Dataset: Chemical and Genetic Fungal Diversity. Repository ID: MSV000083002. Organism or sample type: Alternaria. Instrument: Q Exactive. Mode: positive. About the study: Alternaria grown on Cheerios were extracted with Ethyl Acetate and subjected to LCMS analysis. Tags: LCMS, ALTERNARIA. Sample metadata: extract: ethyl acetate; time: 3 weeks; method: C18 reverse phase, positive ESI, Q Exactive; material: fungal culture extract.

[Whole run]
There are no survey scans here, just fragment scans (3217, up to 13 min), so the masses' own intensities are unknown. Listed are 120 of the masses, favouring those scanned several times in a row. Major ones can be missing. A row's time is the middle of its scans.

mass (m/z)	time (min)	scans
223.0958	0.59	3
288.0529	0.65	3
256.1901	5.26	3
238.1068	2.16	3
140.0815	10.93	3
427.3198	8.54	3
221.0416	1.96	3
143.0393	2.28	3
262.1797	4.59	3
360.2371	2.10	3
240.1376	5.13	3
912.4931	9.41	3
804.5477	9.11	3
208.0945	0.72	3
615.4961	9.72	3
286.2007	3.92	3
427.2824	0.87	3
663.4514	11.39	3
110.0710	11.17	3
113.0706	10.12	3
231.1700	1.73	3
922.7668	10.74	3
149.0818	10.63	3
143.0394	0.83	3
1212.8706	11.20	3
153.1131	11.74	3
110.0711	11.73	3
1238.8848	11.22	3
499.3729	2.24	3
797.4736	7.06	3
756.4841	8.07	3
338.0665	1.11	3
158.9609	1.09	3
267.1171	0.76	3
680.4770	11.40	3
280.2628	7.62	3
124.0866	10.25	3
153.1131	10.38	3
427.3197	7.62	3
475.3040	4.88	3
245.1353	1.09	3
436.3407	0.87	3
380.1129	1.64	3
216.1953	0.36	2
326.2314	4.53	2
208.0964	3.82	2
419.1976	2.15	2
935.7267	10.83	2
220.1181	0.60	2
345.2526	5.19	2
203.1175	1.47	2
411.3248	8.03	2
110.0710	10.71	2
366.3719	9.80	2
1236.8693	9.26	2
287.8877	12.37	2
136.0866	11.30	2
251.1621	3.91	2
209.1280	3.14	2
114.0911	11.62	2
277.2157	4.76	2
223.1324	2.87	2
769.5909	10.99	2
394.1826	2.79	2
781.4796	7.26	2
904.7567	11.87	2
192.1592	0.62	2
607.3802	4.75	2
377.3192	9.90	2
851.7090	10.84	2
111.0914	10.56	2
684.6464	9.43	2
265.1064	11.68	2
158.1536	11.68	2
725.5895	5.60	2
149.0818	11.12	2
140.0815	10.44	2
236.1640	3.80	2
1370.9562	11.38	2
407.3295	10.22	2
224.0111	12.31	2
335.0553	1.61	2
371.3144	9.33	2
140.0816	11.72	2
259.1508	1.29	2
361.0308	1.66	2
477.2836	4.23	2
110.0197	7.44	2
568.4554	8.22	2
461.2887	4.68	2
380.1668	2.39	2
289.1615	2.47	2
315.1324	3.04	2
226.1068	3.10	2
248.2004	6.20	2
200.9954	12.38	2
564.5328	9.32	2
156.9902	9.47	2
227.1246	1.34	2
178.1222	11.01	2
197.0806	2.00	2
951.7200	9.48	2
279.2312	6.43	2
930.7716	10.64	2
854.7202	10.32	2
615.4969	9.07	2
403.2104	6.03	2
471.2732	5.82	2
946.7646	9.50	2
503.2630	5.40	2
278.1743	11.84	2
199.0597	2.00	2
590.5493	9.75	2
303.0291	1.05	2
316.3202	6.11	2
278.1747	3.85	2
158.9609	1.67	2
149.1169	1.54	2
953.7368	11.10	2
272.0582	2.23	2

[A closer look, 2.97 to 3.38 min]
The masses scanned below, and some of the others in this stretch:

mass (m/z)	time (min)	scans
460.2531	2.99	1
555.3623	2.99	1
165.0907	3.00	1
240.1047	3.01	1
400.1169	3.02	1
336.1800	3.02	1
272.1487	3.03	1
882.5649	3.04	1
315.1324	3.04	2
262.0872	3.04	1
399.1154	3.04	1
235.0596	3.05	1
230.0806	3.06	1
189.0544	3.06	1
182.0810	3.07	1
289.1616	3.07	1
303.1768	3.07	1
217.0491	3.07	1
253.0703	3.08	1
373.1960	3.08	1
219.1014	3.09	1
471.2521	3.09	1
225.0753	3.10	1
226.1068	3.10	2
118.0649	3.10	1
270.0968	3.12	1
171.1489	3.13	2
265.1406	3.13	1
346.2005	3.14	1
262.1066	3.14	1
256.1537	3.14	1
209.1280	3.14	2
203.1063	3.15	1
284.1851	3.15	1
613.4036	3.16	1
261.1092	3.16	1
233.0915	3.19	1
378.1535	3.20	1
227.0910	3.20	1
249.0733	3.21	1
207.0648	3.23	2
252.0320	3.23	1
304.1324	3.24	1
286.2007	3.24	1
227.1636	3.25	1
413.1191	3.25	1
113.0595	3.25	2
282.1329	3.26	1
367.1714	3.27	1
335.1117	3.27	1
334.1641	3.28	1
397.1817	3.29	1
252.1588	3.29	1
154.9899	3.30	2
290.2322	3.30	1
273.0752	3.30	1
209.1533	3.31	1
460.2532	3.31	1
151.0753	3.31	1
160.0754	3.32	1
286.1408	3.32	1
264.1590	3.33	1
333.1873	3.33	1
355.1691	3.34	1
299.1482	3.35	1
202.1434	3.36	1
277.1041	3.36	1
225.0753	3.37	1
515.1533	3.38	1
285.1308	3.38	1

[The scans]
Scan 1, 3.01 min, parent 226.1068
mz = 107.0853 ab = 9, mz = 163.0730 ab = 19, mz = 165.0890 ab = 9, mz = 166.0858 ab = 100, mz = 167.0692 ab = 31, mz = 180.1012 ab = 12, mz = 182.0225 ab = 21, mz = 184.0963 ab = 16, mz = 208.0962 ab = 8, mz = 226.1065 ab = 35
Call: Ion C11H16NO4+, likely [M+H]+ of C11H15NO4; structure open. (p = 0.82).
Fragment ions: m/z 226.1065 C11H16NO4+ (precursor); m/z 208.0962 C11H14NO3+ (loss of H2O); m/z 184.0963 C9H14NO3+ (loss of C2H2O); m/z 180.1012 C10H14NO2+ (loss of CH2O2); m/z 167.0692 C9H11O3+ (loss of C2H5NO); m/z 166.0858 C9H12NO2+ (loss of C2H4O2); m/z 107.0853 C8H11+

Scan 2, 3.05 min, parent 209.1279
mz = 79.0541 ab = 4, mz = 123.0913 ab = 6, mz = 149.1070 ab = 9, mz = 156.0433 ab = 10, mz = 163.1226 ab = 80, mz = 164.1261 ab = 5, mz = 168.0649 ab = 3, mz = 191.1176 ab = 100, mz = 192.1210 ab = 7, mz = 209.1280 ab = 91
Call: The ion is C11H17N2O2+. (p = 0.99).
Fragment ions: m/z 209.1280 C11H17N2O2+ (precursor); m/z 191.1176 C11H15N2O+ (loss of H2O); m/z 163.1226 C10H15N2+ (loss of CH2O2); m/z 149.1070 C9H13N2+ (loss of C2H4O2); m/z 123.0913 C7H11N2+ (loss of C4H6O2)

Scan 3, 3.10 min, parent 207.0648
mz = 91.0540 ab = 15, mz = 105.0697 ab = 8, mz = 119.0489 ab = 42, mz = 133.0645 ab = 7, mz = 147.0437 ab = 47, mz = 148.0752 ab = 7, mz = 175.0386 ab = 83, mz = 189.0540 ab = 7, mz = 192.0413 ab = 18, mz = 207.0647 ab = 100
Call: The ion is C11H11O4+. (p = 1.00). Likely class: Cinnamic acids and derivatives.
Fragment ions: m/z 207.0647 C11H11O4+ (precursor); m/z 192.0413 C10H8O4+•; m/z 189.0540 C11H9O3+ (loss of H2O); m/z 175.0386 C10H7O3+ (loss of CH4O); m/z 147.0437 C9H7O2+ (loss of C2H4O2); m/z 133.0645 C9H9O+ (loss of C2H2O3); m/z 119.0489 C8H7O+ (loss of C3H4O3); m/z 105.0697 C8H9+; m/z 91.0540 C7H7+

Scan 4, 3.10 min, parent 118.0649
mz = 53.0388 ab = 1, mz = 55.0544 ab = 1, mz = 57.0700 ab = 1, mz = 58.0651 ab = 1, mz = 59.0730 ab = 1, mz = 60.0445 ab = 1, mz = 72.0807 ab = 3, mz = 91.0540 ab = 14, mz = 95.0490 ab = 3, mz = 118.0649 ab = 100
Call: The ion is C8H8N+. (p = 1.00).
Fragment ions: m/z 118.0649 C8H8N+ (precursor); m/z 91.0540 C7H7+ (loss of HCN); m/z 53.0388 C4H5+ (loss of C4H3N)

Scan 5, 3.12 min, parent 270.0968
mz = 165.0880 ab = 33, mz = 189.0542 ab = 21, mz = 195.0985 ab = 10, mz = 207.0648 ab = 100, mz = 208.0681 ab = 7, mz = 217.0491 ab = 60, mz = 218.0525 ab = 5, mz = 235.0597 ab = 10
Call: Ion C12H16NO6+, likely [M+NH4]+ of C12H12O6; structure open. (p = 0.99).
Fragment ions: m/z 235.0597 C12H11O5+ (loss of H2O + NH3); m/z 217.0491 C12H9O4+ (loss of 2 H2O + NH3); m/z 207.0648 C11H11O4+ (loss of CH5NO2); m/z 189.0542 C11H9O3+

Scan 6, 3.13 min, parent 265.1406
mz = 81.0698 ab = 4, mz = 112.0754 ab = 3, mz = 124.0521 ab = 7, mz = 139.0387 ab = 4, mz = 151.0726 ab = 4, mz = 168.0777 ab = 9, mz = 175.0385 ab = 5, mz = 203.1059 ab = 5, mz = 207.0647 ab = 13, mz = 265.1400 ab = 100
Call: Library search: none. Formula: undetermined. Low-mass fragments fit 112.0754 C6H10NO+, 81.0698 C6H9+.

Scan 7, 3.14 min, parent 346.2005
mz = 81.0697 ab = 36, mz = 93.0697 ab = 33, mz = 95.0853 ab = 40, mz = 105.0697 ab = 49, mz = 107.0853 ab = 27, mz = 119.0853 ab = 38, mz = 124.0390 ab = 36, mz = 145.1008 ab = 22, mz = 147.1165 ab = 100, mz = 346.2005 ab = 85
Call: Tentative composition C20H28NO4+. (p = 0.84).
Fragment ions: m/z 346.2005 C20H28NO4+ (precursor); m/z 147.1165 C11H15+; m/z 145.1008 C11H13+; m/z 124.0390 C6H6NO2+; m/z 119.0853 C9H11+; m/z 107.0853 C8H11+; m/z 105.0697 C8H9+; m/z 95.0853 C7H11+; m/z 93.0697 C7H9+; m/z 81.0697 C6H9+

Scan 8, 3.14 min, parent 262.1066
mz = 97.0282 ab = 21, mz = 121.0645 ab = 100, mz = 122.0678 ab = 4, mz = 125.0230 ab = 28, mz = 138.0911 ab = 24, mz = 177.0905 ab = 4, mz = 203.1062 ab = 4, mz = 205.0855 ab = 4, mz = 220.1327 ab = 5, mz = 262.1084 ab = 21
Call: The ion is C14H16NO4+. (p = 1.00). Likely class: Phenols.
Fragment ions: m/z 262.1084 C14H16NO4+ (precursor); m/z 205.0855 C12H13O3+ (loss of C2H3NO); m/z 203.1062 C13H15O2+ (loss of CHNO2); m/z 177.0905 C11H13O2+ (loss of C3H3NO2); m/z 138.0911 C8H12NO+; m/z 125.0230 C6H5O3+; m/z 121.0645 C8H9O+; m/z 97.0282 C5H5O2+

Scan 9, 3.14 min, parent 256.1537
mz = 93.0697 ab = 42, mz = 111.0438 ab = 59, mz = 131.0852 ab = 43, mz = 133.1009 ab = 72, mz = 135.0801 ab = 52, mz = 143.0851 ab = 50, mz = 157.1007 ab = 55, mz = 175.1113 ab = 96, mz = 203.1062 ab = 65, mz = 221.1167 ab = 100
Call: Tentative composition C13H22NO4+. (p = 0.85).
Fragment ions: m/z 221.1167 C13H17O3+ (loss of H2O + NH3); m/z 203.1062 C13H15O2+ (loss of 2 H2O + NH3); m/z 175.1113 C12H15O+; m/z 157.1007 C12H13+; m/z 143.0851 C11H11+; m/z 135.0801 C9H11O+; m/z 133.1009 C10H13+; m/z 131.0852 C10H11+; m/z 111.0438 C6H7O2+; m/z 93.0697 C7H9+

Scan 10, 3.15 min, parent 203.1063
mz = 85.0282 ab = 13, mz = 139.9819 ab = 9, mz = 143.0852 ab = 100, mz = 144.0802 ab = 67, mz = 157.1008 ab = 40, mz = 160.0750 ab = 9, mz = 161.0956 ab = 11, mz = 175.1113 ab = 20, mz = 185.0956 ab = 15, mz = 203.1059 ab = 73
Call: The ion is C13H15O2+. (p = 1.00).
Fragment ions: m/z 203.1059 C13H15O2+ (precursor); m/z 185.0956 C13H13O+ (loss of H2O); m/z 175.1113 C12H15O+ (loss of CO); m/z 161.0956 C11H13O+ (loss of C2H2O); m/z 157.1008 C12H13+ (loss of CH2O2); m/z 143.0852 C11H11+ (loss of C2H4O2); m/z 85.0282 C4H5O2+

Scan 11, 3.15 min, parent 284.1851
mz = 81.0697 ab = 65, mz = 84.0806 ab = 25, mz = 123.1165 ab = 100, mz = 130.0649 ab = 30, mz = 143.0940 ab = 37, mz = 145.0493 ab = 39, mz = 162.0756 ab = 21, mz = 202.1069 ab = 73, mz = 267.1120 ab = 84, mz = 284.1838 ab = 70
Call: The ion is C15H26NO4+. (p = 0.95).
Fragment ions: m/z 284.1838 C15H26NO4+ (precursor); m/z 202.1069 C9H16NO4+ (loss of C6H10); m/z 162.0756 C6H12NO4+; m/z 145.0493 C6H9O4+; m/z 123.1165 C9H15+; m/z 81.0697 C6H9+

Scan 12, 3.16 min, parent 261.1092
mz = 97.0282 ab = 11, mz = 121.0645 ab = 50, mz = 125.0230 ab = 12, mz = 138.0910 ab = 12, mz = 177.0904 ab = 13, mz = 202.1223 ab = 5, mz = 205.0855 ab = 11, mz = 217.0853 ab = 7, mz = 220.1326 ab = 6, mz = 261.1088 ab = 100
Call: The ion is C13H18NaO4+. Another ion of the same compound would help confirm this. (p = 0.92).
Fragment ions: m/z 261.1088 C13H18NaO4+ (precursor); m/z 205.0855 C12H13O3+; m/z 177.0904 C11H13O2+ (loss of C2H5NaO2); m/z 125.0230 C6H5O3+; m/z 121.0645 C8H9O+; m/z 97.0282 C5H5O2+

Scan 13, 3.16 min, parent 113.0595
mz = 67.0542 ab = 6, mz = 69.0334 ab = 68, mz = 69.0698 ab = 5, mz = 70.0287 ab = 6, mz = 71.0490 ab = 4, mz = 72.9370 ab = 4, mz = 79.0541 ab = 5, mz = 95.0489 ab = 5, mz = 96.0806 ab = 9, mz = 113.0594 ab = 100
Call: [M+H-H2O]+ of C6H10O3; best candidate, uncertain: (Hydroxyethyl)methacrylate, C=C(C)C(=O)OCCO. (p = 0.66).
Possible structures for C6H10O3 [M+H-H2O]+ (probability): (Hydroxyethyl)methacrylate, C=C(C)C(=O)OCCO, p=66%; other, p=34%
Fragment ions: m/z 113.0594 C6H9O2+ (precursor); m/z 95.0489 C6H7O+ (loss of H2O); m/z 71.0490 C4H7O+ (loss of C2H2O); m/z 69.0698 C5H9+ (loss of CO2); m/z 69.0334 C4H5O+ (loss of C2H4O); m/z 67.0542 C5H7+ (loss of CH2O2)

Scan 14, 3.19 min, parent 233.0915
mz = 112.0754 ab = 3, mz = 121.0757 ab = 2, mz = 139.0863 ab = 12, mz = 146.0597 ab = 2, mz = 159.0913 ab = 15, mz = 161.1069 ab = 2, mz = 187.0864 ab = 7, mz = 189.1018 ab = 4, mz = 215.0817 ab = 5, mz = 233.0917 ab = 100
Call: Ion C12H13N2O3+, likely [M+H]+ of C12H12N2O3; structure open. (p = 0.85).
Fragment ions: m/z 233.0917 C12H13N2O3+ (precursor); m/z 215.0817 C12H11N2O2+ (loss of H2O); m/z 189.1018 C11H13N2O+ (loss of CO2); m/z 187.0864 C11H11N2O+ (loss of CH2O2); m/z 161.1069 C10H13N2+ (loss of C2O3); m/z 159.0913 C10H11N2+ (loss of C2H2O3); m/z 146.0597 C9H8NO+ (loss of C3H5NO2); m/z 121.0757 C7H9N2+; m/z 112.0754 C6H10NO+

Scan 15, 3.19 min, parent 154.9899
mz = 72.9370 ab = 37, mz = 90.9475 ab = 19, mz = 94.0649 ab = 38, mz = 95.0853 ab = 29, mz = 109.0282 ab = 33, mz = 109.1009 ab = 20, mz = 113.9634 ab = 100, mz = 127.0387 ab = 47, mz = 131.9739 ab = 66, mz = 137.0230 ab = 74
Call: Probably not a sample metabolite as such: iron adduct ion, FeC4H7N2O+. (p = 0.93)

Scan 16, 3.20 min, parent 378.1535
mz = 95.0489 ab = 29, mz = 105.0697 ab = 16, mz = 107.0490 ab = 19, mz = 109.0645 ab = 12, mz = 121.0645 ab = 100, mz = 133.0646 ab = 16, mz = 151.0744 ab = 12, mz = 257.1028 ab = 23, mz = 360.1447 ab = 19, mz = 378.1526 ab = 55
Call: Tentative composition C19H24NO7+. (p = 0.85).
Fragment ions: m/z 378.1526 C19H24NO7+ (precursor); m/z 151.0744 C9H11O2+; m/z 133.0646 C9H9O+; m/z 121.0645 C8H9O+; m/z 109.0645 C7H9O+; m/z 107.0490 C7H7O+; m/z 105.0697 C8H9+; m/z 95.0489 C6H7O+

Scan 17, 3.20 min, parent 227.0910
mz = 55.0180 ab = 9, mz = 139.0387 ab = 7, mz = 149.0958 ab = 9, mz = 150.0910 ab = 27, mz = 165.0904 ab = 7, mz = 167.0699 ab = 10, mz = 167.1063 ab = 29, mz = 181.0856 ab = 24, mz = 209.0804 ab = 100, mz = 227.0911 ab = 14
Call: Ion C11H15O5+, likely [M+H]+ of C11H14O5; structure open. (p = 0.97). Likely class: Pyrans.
Fragment ions: m/z 227.0911 C11H15O5+ (precursor); m/z 209.0804 C11H13O4+ (loss of H2O); m/z 181.0856 C10H13O3+ (loss of CH2O2); m/z 167.0699 C9H11O3+ (loss of C2H4O2); m/z 165.0904 C10H13O2+ (loss of CH2O3); m/z 149.0958 C10H13O+ (loss of CH2O4); m/z 139.0387 C7H7O3+ (loss of C4H8O2); m/z 55.0180 C3H3O+

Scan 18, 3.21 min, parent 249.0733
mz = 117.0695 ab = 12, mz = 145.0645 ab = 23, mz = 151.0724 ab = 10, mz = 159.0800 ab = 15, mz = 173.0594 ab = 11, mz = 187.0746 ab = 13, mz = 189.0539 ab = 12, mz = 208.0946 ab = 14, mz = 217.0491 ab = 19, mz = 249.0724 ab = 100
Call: Elutes with scan 17, and the two masses fit one molecule, C11H14O5, as [M+H]+ there and [M+Na]+ here. The ion is then C11H14NaO5+.
Fragment ions: m/z 249.0724 C11H14NaO5+ (precursor); m/z 189.0539 C11H9O3+; m/z 173.0594 C11H9O2+; m/z 151.0724 C7H12NaO2+ (loss of C4H2O3); m/z 145.0645 C10H9O+; m/z 117.0695 C9H9+

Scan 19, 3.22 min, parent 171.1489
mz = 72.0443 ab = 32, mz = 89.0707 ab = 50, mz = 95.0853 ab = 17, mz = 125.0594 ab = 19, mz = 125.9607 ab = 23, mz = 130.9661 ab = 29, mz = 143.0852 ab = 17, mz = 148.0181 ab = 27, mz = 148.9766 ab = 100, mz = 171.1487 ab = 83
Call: Tentative composition C9H19N2O+.

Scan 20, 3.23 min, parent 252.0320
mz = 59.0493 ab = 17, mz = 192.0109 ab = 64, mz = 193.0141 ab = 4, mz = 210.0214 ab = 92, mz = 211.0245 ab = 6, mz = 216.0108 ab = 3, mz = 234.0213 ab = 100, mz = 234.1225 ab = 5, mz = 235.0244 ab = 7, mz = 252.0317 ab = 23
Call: Ion C11H10NO4S+, likely [M+H]+ of C11H9NO4S; structure open. (p = 0.99).
Fragment ions: m/z 252.0317 C11H10NO4S+ (precursor); m/z 234.0213 C11H8NO3S+ (loss of H2O); m/z 210.0214 C9H8NO3S+ (loss of C2H2O); m/z 192.0109 C9H6NO2S+ (loss of C2H4O2)

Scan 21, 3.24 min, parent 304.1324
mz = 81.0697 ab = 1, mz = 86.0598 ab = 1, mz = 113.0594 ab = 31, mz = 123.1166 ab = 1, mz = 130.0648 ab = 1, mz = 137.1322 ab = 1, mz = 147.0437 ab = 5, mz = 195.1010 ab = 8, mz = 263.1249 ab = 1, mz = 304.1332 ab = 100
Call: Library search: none. Formula candidates: C20H18NO2+ 0.62; C12H22N3O4S+ 0.10. If right, neutral C20H17NO2, [M+H]+. If C20H18NO2+: fragment formulas: 147.0437 C9H7O2+, 113.0594 C6H9O2+, 86.0598 C4H8NO+, 81.0697 C6H9+.

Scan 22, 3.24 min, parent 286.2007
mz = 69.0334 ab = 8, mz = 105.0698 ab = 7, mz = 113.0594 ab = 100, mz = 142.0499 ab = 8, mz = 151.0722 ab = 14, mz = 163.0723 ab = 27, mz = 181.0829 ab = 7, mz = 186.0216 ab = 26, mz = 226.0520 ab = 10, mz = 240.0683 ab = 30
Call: Ion C15H28NO4+, likely [M+NH4]+ of C15H24O4; structure open.

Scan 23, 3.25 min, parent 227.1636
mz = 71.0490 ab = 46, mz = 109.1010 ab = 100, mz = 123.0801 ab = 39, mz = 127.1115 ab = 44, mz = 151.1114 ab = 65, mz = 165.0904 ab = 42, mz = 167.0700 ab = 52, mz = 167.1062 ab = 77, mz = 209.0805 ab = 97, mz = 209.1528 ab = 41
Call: Ion C13H23O3+, likely [M+H]+ of C13H22O3; structure open. (p = 0.93).
Fragment ions: m/z 209.1528 C13H21O2+ (loss of H2O); m/z 167.1062 C10H15O2+ (loss of C3H8O); m/z 165.0904 C10H13O2+; m/z 151.1114 C10H15O+ (loss of C3H8O2); m/z 127.1115 C8H15O+; m/z 123.0801 C8H11O+; m/z 109.1010 C8H13+; m/z 71.0490 C4H7O+

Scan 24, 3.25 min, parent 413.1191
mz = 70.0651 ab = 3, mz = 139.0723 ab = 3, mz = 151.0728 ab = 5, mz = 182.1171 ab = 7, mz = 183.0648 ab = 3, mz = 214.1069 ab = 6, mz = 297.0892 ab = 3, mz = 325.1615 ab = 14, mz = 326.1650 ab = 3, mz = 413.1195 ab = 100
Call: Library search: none. Formula: undetermined. Low-mass fragments fit 70.0651 C4H8N+. Commonly read as 70.0651 (proline immonium), though other structures fit.

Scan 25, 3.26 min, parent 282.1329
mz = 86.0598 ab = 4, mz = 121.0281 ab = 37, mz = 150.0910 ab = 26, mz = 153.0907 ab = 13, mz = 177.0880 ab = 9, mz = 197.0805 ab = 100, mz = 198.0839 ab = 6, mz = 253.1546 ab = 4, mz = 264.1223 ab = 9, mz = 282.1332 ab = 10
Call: Tentative composition C14H20NO5+. (p = 0.85).
Fragment ions: m/z 282.1332 C14H20NO5+ (precursor); m/z 264.1223 C14H18NO4+ (loss of H2O); m/z 197.0805 C10H13O4+ (loss of C4H7NO); m/z 153.0907 C9H13O2+; m/z 150.0910 C9H12NO+; m/z 121.0281 C7H5O2+

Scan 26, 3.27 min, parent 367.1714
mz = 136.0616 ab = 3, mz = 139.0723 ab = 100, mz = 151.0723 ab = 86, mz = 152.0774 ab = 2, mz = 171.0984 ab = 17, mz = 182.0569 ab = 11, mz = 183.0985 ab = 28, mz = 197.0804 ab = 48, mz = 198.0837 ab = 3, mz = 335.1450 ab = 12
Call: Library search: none. Formula: undetermined. Losses from the precursor: CH4O to 335.1450.

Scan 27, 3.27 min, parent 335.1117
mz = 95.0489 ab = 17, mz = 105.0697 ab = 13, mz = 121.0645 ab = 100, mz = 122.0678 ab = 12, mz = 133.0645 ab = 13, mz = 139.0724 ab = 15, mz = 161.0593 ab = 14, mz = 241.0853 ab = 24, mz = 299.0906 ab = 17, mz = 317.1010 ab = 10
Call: Tentative composition C17H19O7+. (p = 0.81).
Fragment ions: m/z 317.1010 C17H17O6+ (loss of H2O); m/z 299.0906 C17H15O5+ (loss of 2 H2O); m/z 241.0853 C15H13O3+ (loss of C2H6O4); m/z 161.0593 C10H9O2+; m/z 133.0645 C9H9O+; m/z 121.0645 C8H9O+; m/z 105.0697 C8H9+; m/z 95.0489 C6H7O+

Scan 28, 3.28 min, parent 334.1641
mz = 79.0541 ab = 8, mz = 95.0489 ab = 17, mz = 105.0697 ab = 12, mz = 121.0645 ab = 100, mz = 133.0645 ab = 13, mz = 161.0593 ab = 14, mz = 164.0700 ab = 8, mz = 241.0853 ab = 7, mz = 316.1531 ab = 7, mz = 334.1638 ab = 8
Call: The ion is C18H24NO5+. (p = 1.00).
Fragment ions: m/z 334.1638 C18H24NO5+ (precursor); m/z 316.1531 C18H22NO4+ (loss of H2O); m/z 241.0853 C15H13O3+; m/z 164.0700 C9H10NO2+; m/z 161.0593 C10H9O2+; m/z 133.0645 C9H9O+; m/z 121.0645 C8H9O+; m/z 105.0697 C8H9+; m/z 95.0489 C6H7O+; m/z 79.0541 C6H7+

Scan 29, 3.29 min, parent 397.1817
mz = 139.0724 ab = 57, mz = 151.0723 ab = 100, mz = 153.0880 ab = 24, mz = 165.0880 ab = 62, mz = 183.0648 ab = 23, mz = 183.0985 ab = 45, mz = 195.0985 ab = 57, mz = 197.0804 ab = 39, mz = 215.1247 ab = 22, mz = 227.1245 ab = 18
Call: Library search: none. Formula candidates: C18H30NaO8+ 0.27.

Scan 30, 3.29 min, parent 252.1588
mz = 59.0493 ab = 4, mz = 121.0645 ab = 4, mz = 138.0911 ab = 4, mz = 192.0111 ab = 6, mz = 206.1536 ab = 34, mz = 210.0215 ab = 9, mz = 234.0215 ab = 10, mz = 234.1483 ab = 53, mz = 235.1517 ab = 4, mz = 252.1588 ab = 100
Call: The ion is C14H22NO3+. (p = 1.00).
Fragment ions: m/z 252.1588 C14H22NO3+ (precursor); m/z 234.1483 C14H20NO2+ (loss of H2O); m/z 206.1536 C13H20NO+ (loss of CH2O2); m/z 138.0911 C8H12NO+; m/z 121.0645 C8H9O+; m/z 59.0493 C3H7O+

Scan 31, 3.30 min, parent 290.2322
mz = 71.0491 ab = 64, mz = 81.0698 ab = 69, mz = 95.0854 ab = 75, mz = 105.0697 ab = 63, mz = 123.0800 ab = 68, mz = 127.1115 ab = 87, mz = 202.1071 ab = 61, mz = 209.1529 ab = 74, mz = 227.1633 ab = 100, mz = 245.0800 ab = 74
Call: Tentative composition C15H32NO4+. (p = 0.59).
Fragment ions: m/z 227.1633 C13H23O3+; m/z 209.1529 C13H21O2+; m/z 127.1115 C8H15O+; m/z 123.0800 C8H11O+; m/z 105.0697 C8H9+; m/z 95.0854 C7H11+; m/z 81.0698 C6H9+; m/z 71.0491 C4H7O+

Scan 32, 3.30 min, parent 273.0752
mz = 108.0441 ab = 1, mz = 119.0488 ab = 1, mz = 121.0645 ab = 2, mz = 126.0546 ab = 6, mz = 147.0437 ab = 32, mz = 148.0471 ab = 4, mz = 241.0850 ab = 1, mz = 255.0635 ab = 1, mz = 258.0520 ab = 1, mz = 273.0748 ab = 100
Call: The ion is C15H13O5+. (p = 0.97). Likely class: Cinnamic acids and derivatives.
Possible structures for C15H12O5 [M+H]+ (probability): 4-coumaroyltriacetic acid lactone, O=C(C=Cc1ccc(O)cc1)Cc1cc(O)cc(=O)o1, p=11%; naringenin, O=C1CC(c2ccc(O)cc2)Oc2cc(O)cc(O)c21, p=4%; Cc1occc(=O)c1OC(=O)C=Cc1ccc(O)cc1, p=4%; other, p=81%
Fragment ions: m/z 273.0748 C15H13O5+ (precursor); m/z 147.0437 C9H7O2+; m/z 121.0645 C8H9O+

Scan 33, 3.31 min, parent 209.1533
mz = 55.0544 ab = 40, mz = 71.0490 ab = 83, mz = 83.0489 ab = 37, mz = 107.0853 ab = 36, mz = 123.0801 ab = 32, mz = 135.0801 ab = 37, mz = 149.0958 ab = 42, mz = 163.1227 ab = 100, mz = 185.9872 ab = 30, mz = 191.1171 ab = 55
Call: Elutes with scan 23, and the two masses fit one molecule, C13H22O3, as [M+H]+ there and [M+H-H2O]+ here. Without that clue: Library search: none. Formula: undetermined. Low-mass fragments fit 163.1227 C10H15N2+, 149.0958 C10H13O+, 135.0801 C9H11O+, 123.0801 C8H11O+, 107.0853 C8H11+, 83.0489 C5H7O+, 71.0490 C4H7O+, 55.0544 C4H7+.

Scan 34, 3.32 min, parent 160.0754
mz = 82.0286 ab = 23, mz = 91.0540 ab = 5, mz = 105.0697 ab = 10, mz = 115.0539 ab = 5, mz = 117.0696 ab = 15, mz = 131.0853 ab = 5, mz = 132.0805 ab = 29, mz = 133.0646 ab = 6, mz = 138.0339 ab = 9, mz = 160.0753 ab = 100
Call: Ion C10H10NO+, likely [M+H]+ of C10H9NO; structure open. (p = 0.84).
Possible structures for C10H9NO [M+H]+ (probability): 3-isocyanatoprop-2-enylbenzene, O=C=NC=CCc1ccccc1, p=16%; other, p=84%
Fragment ions: m/z 160.0753 C10H10NO+ (precursor); m/z 133.0646 C9H9O+ (loss of HCN); m/z 132.0805 C9H10N+ (loss of CO); m/z 117.0696 C9H9+ (loss of HNCO); m/z 115.0539 C9H7+ (loss of CH3NO); m/z 105.0697 C8H9+ (loss of C2HNO); m/z 91.0540 C7H7+ (loss of C3H3NO); m/z 82.0286 C4H4NO+ (loss of C6H6)

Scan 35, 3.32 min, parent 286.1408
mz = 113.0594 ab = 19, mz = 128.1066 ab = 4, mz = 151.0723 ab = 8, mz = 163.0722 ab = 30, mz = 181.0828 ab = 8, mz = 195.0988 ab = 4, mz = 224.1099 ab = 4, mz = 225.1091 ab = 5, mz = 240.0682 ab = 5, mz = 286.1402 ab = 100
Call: Ion C15H21NNaO3+, likely [M+Na]+ of C15H21NO3; structure open. (p = 0.71).
Fragment ions: m/z 286.1402 C15H21NNaO3+ (precursor); m/z 195.0988 C9H16NaO3+ (loss of C6H5N); m/z 181.0828 C8H14NaO3+; m/z 163.0722 C8H12NaO2+; m/z 151.0723 C7H12NaO2+; m/z 128.1066 C7H14NO+; m/z 113.0594 C6H9O2+

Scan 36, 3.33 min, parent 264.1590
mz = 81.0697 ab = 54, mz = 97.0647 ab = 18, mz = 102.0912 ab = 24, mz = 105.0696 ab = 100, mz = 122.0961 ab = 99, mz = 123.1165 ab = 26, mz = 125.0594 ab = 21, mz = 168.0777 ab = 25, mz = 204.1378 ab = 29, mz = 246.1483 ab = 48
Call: Comes out with scan 35, and the two masses fit one molecule, C15H21NO3, as [M+Na]+ there and [M+H]+ here. The ion is then C15H22NO3+.
Fragment ions: m/z 246.1483 C15H20NO2+ (loss of H2O); m/z 204.1378 C13H18NO+ (loss of C2H4O2); m/z 168.0777 C9H12O3+•; m/z 125.0594 C7H9O2+; m/z 123.1165 C9H15+; m/z 122.0961 C8H12N+; m/z 105.0696 C8H9+; m/z 102.0912 C5H12NO+; m/z 97.0647 C6H9O+; m/z 81.0697 C6H9+

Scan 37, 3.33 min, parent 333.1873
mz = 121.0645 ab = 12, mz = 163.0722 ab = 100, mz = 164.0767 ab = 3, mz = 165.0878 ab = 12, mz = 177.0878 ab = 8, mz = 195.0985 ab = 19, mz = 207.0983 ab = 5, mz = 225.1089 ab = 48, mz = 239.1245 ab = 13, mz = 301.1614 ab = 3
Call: Ion C12H25N6O5+, likely [M+H]+ of C12H24N6O5; structure open. (p = 0.98).
Possible structures for C12H24N6O5 [M+H]+ (probability): COCN(COC)c1nc(NCO)nc(N(COC)COC)n1, p=47%; COCNc1nc(N(CO)COC)nc(N(COC)COC)n1, p=30%; other, p=23%
Fragment ions: m/z 239.1245 C9H15N6O2+; m/z 177.0878 C7H9N6+; m/z 165.0878 C6H9N6+; m/z 163.0722 C6H7N6+; m/z 121.0645 C8H9O+

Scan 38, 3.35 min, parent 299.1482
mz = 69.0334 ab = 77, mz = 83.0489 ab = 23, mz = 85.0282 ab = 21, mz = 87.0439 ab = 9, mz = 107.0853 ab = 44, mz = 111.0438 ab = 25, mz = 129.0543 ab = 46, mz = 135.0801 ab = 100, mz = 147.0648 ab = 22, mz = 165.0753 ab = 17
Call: Ion C15H23O6+, likely [M+H]+ of C15H22O6; structure open. (p = 0.98).
Possible structures for C15H22O6 [M+H]+ (probability): Cc1ccc(C2OCC(O)C(C(O)C(O)CO)O2)cc1C, p=14%; Cc1ccc(C2OC(CO)C(O)C(C(O)CO)O2)cc1C, p=11%; Cc1ccc(C2OCC(O)C(C(O)C(O)CO)O2)c(C)c1, p=5%; other, p=70%
Fragment ions: m/z 165.0753 C6H13O5+; m/z 147.0648 C6H11O4+; m/z 135.0801 C9H11O+; m/z 129.0543 C6H9O3+; m/z 111.0438 C6H7O2+; m/z 107.0853 C8H11+; m/z 87.0439 C4H7O2+; m/z 85.0282 C4H5O2+; m/z 83.0489 C5H7O+; m/z 69.0334 C4H5O+

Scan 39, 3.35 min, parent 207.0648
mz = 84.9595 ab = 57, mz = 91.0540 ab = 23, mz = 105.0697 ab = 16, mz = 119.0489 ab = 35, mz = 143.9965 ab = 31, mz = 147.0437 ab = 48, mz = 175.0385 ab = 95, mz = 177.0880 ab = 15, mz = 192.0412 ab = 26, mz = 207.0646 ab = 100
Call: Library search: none. Formula: undetermined. Losses from the precursor: CH4O to 175.0385, C2H4O2 to 147.0437. Low-mass fragments fit 105.0697 C8H9+, 91.0540 C7H7+. Commonly read as 91.0540 (benzyl or tropylium), though other structures fit.

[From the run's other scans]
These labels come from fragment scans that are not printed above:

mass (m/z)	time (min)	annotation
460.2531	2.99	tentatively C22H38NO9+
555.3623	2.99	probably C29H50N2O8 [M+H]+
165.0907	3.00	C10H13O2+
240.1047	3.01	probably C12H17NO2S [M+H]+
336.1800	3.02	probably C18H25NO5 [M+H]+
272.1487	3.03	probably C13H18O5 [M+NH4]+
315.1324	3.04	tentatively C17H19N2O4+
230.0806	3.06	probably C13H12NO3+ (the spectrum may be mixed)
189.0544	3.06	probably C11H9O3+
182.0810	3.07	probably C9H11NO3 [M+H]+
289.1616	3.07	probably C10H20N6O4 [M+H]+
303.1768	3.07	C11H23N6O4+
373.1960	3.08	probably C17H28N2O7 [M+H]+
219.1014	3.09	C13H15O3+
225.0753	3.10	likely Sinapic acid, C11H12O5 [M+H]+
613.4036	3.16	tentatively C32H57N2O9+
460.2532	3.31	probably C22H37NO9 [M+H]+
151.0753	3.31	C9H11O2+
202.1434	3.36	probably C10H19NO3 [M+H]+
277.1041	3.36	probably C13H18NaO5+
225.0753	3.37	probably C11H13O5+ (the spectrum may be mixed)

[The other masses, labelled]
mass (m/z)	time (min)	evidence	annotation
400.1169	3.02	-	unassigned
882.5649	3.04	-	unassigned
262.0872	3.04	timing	probably [M+Na]+ of the molecule that gives 240.1047 (C12H17NO2S)
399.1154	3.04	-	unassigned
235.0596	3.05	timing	probably [M+H-H2O]+ of the molecule that gives 270.0968 (C12H12O6)
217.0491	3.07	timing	probably [M+H-2H2O]+ of the molecule that gives 270.0968 (C12H12O6)
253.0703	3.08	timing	probably [M+H]+ of the molecule that gives 270.0968 (C12H12O6)
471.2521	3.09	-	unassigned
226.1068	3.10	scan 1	probably C11H15NO4 [M+H]+
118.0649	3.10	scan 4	C8H8N+
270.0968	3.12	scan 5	probably C12H12O6 [M+NH4]+
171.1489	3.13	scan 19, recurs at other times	tentatively C9H19N2O+ (perhaps background, or a peak's tail)
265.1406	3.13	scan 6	unassigned
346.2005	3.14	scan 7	tentatively C20H28NO4+
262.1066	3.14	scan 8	C14H16NO4+
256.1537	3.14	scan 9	tentatively C13H22NO4+
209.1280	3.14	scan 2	C11H17N2O2+
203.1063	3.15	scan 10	C13H15O2+
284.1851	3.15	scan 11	C15H26NO4+
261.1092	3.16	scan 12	probably C13H18NaO4+
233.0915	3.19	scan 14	probably C12H12N2O3 [M+H]+
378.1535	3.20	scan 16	tentatively C19H24NO7+
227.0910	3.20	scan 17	probably C11H14O5 [M+H]+
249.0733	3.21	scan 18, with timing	probably [M+Na]+ of the molecule that gives 227.0910 (C11H14O5)
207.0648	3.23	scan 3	C11H11O4+
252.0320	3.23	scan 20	probably C11H9NO4S [M+H]+
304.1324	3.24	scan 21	unassigned
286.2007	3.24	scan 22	probably C15H24O4 [M+NH4]+
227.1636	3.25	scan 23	probably C13H22O3 [M+H]+
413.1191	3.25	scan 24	unassigned
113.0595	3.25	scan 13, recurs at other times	tentatively (Hydroxyethyl)methacrylate, C6H10O3 [M+H-H2O]+, usually a lab contaminant (perhaps background, or a peak's tail)
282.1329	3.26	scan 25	tentatively C14H20NO5+
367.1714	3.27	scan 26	unassigned
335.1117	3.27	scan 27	tentatively C17H19O7+
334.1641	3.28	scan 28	C18H24NO5+
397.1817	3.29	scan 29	unassigned
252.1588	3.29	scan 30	C14H22NO3+
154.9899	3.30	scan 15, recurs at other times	probably an iron adduct ion (perhaps background, or a peak's tail)
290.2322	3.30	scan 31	tentatively C15H32NO4+
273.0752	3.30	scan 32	C15H13O5+
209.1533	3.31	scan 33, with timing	probably [M+H-H2O]+ of the molecule that gives 227.1636 (C13H22O3)
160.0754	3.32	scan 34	probably C10H9NO [M+H]+
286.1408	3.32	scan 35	probably C15H21NO3 [M+Na]+
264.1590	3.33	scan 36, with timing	probably [M+H]+ of the molecule that gives 286.1408 (C15H21NO3)
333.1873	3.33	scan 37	probably C12H24N6O5 [M+H]+
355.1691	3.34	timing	probably [M+Na]+ of the molecule that gives 333.1873 (C12H24N6O5)
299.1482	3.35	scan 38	probably C15H22O6 [M+H]+
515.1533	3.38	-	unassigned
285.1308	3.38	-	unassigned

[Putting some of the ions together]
- At 3.01 min, 2 masses probably come from one molecule, C12H17NO2S: 240.1047 [M+H]+ and 262.0872 [M+Na]+.
- At 3.12 min, 4 masses probably come from one molecule, C12H12O6: 270.0968 [M+NH4]+, 253.0703 [M+H]+, 235.0596 [M+H-H2O]+ and 217.0491 [M+H-2H2O]+.
- At 3.20 min, 2 masses probably come from one molecule, C11H14O5: 227.0910 [M+H]+ and 249.0733 [M+Na]+.
- At 3.25 min, 2 masses probably come from one molecule, C13H22O3: 227.1636 [M+H]+ and 209.1533 [M+H-H2O]+.
- At 3.32 min, 2 masses probably come from one molecule, C15H21NO3: 286.1408 [M+Na]+ and 264.1590 [M+H]+.
- At 3.33 min, 2 masses probably come from one molecule, C12H24N6O5: 333.1873 [M+H]+ and 355.1691 [M+Na]+.